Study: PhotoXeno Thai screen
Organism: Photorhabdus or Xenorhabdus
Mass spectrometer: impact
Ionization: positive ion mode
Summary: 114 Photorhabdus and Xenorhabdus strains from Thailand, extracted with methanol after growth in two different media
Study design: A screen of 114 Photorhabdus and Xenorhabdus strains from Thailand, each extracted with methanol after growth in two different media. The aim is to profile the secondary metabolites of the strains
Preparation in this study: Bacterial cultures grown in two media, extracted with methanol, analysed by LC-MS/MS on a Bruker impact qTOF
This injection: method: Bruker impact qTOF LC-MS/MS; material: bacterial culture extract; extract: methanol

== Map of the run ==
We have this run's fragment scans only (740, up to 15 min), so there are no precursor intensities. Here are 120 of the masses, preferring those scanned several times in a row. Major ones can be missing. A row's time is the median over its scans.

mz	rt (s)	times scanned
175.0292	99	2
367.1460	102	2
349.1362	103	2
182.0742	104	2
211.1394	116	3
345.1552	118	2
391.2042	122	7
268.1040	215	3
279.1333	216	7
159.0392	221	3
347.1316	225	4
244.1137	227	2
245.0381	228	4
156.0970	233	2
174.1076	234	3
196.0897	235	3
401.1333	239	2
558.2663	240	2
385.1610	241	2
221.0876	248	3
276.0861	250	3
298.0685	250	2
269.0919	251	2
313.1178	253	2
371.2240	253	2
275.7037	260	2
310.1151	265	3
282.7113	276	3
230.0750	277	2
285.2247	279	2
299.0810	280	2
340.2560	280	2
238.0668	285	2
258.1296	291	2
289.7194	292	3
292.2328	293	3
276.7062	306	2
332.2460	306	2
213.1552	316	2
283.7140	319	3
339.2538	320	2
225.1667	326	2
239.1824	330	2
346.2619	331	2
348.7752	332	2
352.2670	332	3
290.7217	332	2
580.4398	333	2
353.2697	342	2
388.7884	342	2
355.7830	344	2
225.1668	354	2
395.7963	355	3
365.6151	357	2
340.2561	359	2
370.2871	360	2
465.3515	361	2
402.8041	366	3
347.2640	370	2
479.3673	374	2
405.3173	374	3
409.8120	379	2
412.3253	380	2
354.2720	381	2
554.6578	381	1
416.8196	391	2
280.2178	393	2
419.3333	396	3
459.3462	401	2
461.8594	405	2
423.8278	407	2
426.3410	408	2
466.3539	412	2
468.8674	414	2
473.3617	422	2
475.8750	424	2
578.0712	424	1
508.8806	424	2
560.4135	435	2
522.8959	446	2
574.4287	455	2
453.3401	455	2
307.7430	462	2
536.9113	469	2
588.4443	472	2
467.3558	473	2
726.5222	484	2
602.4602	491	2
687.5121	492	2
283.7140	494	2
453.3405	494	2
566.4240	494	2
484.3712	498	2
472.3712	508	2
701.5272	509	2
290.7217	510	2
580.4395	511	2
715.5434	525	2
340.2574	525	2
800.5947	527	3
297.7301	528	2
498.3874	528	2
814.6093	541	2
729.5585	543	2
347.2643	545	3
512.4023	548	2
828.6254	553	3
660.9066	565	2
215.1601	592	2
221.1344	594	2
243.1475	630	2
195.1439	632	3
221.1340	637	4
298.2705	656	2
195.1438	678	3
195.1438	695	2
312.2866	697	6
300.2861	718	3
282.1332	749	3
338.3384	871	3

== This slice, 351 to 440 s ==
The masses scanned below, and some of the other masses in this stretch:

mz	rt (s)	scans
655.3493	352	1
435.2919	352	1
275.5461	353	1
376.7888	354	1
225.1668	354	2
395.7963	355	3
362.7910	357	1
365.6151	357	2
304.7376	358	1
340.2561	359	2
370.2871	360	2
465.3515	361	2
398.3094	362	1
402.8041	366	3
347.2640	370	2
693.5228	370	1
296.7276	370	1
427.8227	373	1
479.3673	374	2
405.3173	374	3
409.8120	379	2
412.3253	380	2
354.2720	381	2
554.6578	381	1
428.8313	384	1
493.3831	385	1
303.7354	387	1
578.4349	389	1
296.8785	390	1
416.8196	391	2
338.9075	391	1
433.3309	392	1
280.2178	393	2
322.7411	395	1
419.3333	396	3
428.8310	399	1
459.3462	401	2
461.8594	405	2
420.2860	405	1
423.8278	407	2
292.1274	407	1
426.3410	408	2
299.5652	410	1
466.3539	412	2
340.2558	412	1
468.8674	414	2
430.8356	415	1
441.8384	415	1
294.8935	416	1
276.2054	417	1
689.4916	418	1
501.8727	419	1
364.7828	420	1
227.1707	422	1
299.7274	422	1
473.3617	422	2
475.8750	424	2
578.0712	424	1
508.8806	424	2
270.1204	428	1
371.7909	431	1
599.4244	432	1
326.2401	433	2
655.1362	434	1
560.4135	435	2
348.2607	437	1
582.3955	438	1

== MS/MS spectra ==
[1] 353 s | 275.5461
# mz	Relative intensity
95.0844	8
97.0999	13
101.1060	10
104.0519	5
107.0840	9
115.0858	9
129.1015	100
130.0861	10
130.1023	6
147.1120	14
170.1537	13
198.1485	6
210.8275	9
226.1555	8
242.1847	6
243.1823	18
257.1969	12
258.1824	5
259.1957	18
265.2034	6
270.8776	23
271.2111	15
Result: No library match. Formula: undetermined.

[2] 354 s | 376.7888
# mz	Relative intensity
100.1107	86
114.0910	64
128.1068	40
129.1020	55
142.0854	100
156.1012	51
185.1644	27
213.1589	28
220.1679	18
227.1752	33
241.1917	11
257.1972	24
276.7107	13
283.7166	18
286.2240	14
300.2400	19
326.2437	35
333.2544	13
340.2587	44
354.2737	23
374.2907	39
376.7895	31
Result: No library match. Formula: undetermined. Fragments with one fitting formula: 100.1107 C6H14N+.

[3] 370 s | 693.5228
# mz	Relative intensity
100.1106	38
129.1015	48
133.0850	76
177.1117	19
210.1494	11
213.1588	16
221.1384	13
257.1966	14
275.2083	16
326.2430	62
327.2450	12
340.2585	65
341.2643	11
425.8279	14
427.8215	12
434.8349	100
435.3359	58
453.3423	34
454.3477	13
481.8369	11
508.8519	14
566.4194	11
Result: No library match. Formula: undetermined. Fragments with one fitting formula: 100.1106 C6H14N+.

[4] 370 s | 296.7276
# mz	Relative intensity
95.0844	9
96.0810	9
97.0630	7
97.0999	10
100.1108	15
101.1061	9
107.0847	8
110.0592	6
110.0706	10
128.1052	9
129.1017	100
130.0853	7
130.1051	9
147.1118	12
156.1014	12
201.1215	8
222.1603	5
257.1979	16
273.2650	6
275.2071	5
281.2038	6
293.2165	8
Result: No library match. Formula: undetermined. Fragments with one fitting formula: 96.0810 C6H10N+.

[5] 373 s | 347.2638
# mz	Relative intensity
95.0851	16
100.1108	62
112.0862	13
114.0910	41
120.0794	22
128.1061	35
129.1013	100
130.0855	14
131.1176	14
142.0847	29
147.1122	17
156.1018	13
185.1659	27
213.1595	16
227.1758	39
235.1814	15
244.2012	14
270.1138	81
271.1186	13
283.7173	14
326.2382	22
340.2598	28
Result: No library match. Formula: undetermined. Fragments with one fitting formula: 100.1108 C6H14N+.

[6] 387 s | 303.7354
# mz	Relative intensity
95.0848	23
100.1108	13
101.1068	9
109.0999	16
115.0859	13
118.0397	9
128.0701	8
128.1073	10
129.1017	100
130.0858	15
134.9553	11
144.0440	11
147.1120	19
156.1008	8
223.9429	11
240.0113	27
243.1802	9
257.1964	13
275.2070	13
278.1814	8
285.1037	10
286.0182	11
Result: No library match. Formula: undetermined. Fragments with one fitting formula: 101.1068 C5H13N2+, 100.1108 C6H14N+.

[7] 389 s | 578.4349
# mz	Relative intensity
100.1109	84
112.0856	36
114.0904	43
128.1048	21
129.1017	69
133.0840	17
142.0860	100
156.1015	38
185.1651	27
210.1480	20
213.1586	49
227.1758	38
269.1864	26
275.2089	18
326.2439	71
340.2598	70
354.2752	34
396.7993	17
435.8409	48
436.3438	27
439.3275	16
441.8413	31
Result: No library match. Formula: undetermined. Fragments with one fitting formula: 100.1109 C6H14N+.

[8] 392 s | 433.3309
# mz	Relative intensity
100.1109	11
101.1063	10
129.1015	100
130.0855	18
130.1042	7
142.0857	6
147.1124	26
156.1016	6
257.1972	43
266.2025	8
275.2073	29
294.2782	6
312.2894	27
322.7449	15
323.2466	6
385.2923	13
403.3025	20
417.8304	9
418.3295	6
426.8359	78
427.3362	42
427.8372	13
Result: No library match. Formula: undetermined. Fragments with one fitting formula: 101.1063 C5H13N2+, 100.1109 C6H14N+.

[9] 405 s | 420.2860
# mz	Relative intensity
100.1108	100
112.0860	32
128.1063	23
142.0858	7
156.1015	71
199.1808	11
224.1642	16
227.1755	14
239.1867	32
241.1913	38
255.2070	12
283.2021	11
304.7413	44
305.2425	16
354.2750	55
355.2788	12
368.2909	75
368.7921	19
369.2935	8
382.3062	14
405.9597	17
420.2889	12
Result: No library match. Candidate ion formulas, none certain: C28H38NO2+ 0.54. Under C28H38NO2+: assigned ions: 354.2750 C24H36NO+, 305.2425 C20H33O2+, 283.2021 C20H27O+, 255.2070 C19H27+, 241.1913 C18H25+, 227.1755 C17H23+, 224.1642 C13H22NO2+, 156.1015 C8H14NO2+, 142.0858 C7H12NO2+, 128.1063 C7H14NO+, 100.1108 C6H14N+.

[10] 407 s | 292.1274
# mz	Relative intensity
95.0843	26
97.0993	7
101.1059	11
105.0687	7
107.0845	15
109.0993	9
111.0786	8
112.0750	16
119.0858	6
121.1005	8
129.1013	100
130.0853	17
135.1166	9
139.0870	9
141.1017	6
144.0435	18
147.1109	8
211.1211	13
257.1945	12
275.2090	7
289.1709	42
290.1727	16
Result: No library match. Formula: undetermined. Fragments with one fitting formula: 135.1166 C10H15+, 101.1059 C5H13N2+, 97.0993 C7H13+.

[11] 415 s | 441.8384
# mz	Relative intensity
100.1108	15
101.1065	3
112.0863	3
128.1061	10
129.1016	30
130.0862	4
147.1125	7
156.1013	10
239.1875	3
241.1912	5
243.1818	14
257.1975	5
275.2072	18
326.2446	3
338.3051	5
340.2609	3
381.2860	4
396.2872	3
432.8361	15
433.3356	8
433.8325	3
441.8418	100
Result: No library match. Formula: undetermined. Fragments with one fitting formula: 101.1065 C5H13N2+, 100.1108 C6H14N+.

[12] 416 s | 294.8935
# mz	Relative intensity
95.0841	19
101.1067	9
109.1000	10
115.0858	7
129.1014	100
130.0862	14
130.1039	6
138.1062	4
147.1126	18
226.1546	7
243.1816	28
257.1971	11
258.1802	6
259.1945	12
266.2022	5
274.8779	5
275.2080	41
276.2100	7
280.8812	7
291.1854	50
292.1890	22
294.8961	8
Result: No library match. Formula: undetermined.

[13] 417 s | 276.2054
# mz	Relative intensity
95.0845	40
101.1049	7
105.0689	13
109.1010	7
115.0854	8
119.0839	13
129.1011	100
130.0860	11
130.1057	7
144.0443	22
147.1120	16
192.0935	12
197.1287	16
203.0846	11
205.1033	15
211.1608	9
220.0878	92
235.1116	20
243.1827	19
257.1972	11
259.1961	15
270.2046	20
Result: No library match. Formula: undetermined. Fragments with one fitting formula: 115.0854 C5H11N2O+, 101.1049 C5H13N2+.

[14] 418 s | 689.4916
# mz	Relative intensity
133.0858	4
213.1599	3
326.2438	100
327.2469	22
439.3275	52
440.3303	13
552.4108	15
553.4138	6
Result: Ion C37H65N6O6+, likely [M+H]+ of C37H64N6O6; structure open. (p = 0.70).
Possible structures for C37H64N6O6 [M+H]+ (probability):
0.08 CNC(C(=O)NC(C(=O)N(C)C(C(=O)N(C)C(C(=O)N(C)C(C(=O)NCCc1ccc(O)cc1)C(C)C)C(C)C)C(C)C)C(C)C)C(C)C
0.07 CNC(C(=O)NC(C(=O)N(C)C(C(=O)N(C)C(C(=O)N(C)C(C(=O)NCC(O)c1ccccc1)C(C)C)C(C)C)C(C)C)C(C)C)C(C)C
0.05 CNC(C(=O)NC(C(=O)N(C)C(C(=O)N(C)C(C(=O)N(C)C(C(=O)NCCc1ccccc1O)C(C)C)C(C)C)C(C)C)C(C)C)C(C)C (in silico)
0.03 CNC(C(=O)NC(C(=O)N(C)C(C(=O)N(C)C(C(=O)N(C)C(C(=O)NCCc1cccc(O)c1)C(C)C)C(C)C)C(C)C)C(C)C)C(C)C (in silico)
0.77 something else

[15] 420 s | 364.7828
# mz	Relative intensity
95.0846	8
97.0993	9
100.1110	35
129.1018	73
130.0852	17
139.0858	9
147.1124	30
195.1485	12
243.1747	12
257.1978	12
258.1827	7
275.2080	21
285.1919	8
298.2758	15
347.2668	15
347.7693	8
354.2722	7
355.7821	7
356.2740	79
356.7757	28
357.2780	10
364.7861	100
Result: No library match. Formula: undetermined. Fragments with one fitting formula: 100.1110 C6H14N+, 97.0993 C7H13+.

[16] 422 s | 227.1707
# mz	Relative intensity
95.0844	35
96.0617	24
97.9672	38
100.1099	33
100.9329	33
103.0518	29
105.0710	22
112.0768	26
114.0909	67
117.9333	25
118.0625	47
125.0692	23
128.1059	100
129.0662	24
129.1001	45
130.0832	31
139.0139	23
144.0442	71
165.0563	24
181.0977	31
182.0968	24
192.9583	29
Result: The ion at 114.0909 would be the monomer if this is a proton-bound dimer. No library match. Formula: undetermined. Fragments with one fitting formula: 100.1099 C6H14N+.

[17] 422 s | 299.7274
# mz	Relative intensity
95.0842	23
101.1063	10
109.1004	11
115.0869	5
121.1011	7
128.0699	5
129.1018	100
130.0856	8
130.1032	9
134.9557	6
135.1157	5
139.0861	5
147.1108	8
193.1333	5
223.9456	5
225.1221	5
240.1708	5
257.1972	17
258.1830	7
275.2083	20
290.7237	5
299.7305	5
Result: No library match. Formula: undetermined.

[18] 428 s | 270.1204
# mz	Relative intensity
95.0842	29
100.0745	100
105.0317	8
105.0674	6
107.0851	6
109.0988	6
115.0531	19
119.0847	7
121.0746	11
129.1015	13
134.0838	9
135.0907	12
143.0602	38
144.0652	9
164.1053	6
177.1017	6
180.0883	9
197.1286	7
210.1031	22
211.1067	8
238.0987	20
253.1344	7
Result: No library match. Candidate ion formulas, none certain: C15H16N3O2+ 0.19. Mass differences fit C2H8NO4P to 129.1015.

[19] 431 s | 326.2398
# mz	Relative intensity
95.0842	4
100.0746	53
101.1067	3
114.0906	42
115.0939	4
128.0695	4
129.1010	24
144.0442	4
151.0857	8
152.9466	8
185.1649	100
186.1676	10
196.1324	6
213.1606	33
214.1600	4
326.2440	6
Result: Best ion formula, uncertain: C17H32N3O3+. Possibly formed in the source. (p = 0.90).
Peaks:
326.2440: precursor
214.1600: C15H20N+
196.1324: C11H18NO2+
185.1649: C10H21N2O+
151.0857: C8H11N2O+
144.0442: C9H6NO+
129.1010: C6H13N2O+
114.0906: C6H12NO+
100.0746: C5H10NO+

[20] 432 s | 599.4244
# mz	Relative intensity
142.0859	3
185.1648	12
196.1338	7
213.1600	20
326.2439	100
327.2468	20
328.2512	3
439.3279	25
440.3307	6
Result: Tentatively Rhabdopeptide I, CNC(C(=O)NC(C(=O)N(C)C(C(=O)N(C)C(C(=O)NCCc1c[nH]c2ccccc12)C(C)C)C(C)C)C(C)C)C(C)C or a related isomer (C33H54N6O4, [M+H]+). (p = 0.53). Likely class: Carboxylic acids and derivatives.
Peaks:
196.1338: C11H18NO2+
185.1648: C10H21N2O+

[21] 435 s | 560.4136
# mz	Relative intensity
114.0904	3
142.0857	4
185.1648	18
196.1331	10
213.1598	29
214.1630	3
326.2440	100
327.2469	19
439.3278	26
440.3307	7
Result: Tentatively CNC(C(=O)NC(C(=O)N(C)C(C(=O)N(C)C(C(=O)NCCc1ccccc1)C(C)C)C(C)C)C(C)C)C(C)C or a related isomer (C31H53N5O4, [M+H]+). (p = 0.55). Likely class: Carboxylic acids and derivatives.
Peaks:
213.1598: C11H21N2O2+
196.1331: C11H18NO2+
185.1648: C10H21N2O+
142.0857: C7H12NO2+

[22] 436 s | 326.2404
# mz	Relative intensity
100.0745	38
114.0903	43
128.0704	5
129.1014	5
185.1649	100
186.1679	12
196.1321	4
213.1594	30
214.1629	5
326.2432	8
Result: Best ion formula, uncertain: C17H32N3O3+. Possibly formed in the source. (p = 0.86).
Peaks:
326.2432: precursor
213.1594: C11H21N2O2+
185.1649: C10H21N2O+
129.1014: C6H13N2O+
128.0704: C6H10NO2+
114.0903: C6H12NO+
100.0745: C5H10NO+

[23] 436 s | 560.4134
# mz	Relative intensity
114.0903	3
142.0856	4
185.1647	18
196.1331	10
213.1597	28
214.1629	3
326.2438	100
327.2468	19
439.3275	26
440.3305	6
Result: Tentatively CNC(C(=O)NC(C(=O)N(C)C(C(=O)N(C)C(C(=O)NCCc1ccccc1)C(C)C)C(C)C)C(C)C)C(C)C or a related isomer (C31H53N5O4, [M+H]+). (p = 0.55).
Peaks:
213.1597: C11H21N2O2+
196.1331: C11H18NO2+
185.1647: C10H21N2O+
142.0856: C7H12NO2+

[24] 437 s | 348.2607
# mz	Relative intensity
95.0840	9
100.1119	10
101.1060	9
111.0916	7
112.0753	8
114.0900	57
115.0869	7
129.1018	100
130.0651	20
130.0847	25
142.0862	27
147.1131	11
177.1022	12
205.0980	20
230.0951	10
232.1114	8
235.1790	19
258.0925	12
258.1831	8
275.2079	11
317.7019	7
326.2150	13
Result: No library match. Candidate ion formulas, none certain: C20H34N3O2+ 0.25. Fragments with one fitting formula: 115.0869 C5H11N2O+, 111.0916 C6H11N2+, 101.1060 C5H13N2+, 100.1119 C6H14N+.

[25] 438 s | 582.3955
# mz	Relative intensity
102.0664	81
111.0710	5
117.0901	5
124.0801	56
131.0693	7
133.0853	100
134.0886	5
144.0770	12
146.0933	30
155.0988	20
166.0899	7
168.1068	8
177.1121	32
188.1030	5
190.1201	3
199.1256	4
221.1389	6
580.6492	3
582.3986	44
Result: Elutes with scan 21, and together they fit one molecule, C31H53N5O4, as [M+H]+ there and [M+Na]+ here. The ion is then C31H53N5NaO4+.
Peaks:
582.3986: precursor
131.0693: C6H11O3+
117.0901: C6H13O2+
102.0664: C3H8N3O+

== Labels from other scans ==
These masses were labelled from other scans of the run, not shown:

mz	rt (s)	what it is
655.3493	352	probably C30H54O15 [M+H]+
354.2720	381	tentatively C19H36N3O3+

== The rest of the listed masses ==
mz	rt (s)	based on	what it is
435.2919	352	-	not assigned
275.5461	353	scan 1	not assigned
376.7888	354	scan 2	not assigned
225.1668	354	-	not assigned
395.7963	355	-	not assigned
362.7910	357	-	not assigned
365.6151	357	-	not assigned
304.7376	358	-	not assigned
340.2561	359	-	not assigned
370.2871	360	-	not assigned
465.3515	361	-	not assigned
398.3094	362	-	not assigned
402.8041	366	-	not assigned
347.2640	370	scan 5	not assigned
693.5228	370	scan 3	not assigned
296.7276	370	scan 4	not assigned
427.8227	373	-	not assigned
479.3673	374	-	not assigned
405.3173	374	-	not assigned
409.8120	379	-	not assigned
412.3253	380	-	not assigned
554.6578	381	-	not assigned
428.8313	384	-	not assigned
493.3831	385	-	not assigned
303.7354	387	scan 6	not assigned
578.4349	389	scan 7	not assigned
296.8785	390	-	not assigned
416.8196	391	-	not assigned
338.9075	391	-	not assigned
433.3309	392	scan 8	not assigned
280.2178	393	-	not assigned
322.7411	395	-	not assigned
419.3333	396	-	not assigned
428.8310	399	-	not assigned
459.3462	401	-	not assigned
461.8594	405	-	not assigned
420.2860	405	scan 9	not assigned
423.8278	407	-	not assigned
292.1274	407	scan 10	not assigned
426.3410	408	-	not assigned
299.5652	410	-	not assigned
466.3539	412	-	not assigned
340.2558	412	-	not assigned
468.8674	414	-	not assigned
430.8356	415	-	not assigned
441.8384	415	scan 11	not assigned
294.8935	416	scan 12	not assigned
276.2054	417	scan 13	not assigned
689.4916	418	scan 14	probably C37H64N6O6 [M+H]+
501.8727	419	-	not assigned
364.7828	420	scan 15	not assigned
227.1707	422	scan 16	not assigned
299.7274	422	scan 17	not assigned
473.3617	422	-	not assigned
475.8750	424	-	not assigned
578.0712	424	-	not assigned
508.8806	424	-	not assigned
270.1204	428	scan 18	not assigned
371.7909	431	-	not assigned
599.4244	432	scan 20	tentatively Rhabdopeptide I or an isomer, C33H54N6O4 [M+H]+
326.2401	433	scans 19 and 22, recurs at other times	tentatively C17H32N3O3+ (perhaps background, or a peak's tail)
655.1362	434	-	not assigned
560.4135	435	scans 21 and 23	tentatively CNC(C(=O)NC(C(=O)N(C)C(C(=O)N(C)C(C(=O)NCCc1ccccc1)C(C)C)C(C)C)C(C)C)C(C)C or an isomer, C31H53N5O4 [M+H]+
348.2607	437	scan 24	not assigned
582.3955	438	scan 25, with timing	probably [M+Na]+ of the molecule that gives 560.4135 (C31H53N5O4)

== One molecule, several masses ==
- At 435 s, 2 masses probably come from one molecule, tentatively CNC(C(=O)NC(C(=O)N(C)C(C(=O)N(C)C(C(=O)NCCc1ccccc1)C(C)C)C(C)C)C(C)C)C(C)C or an isomer (C31H53N5O4): 560.4135 [M+H]+ and 582.3955 [M+Na]+.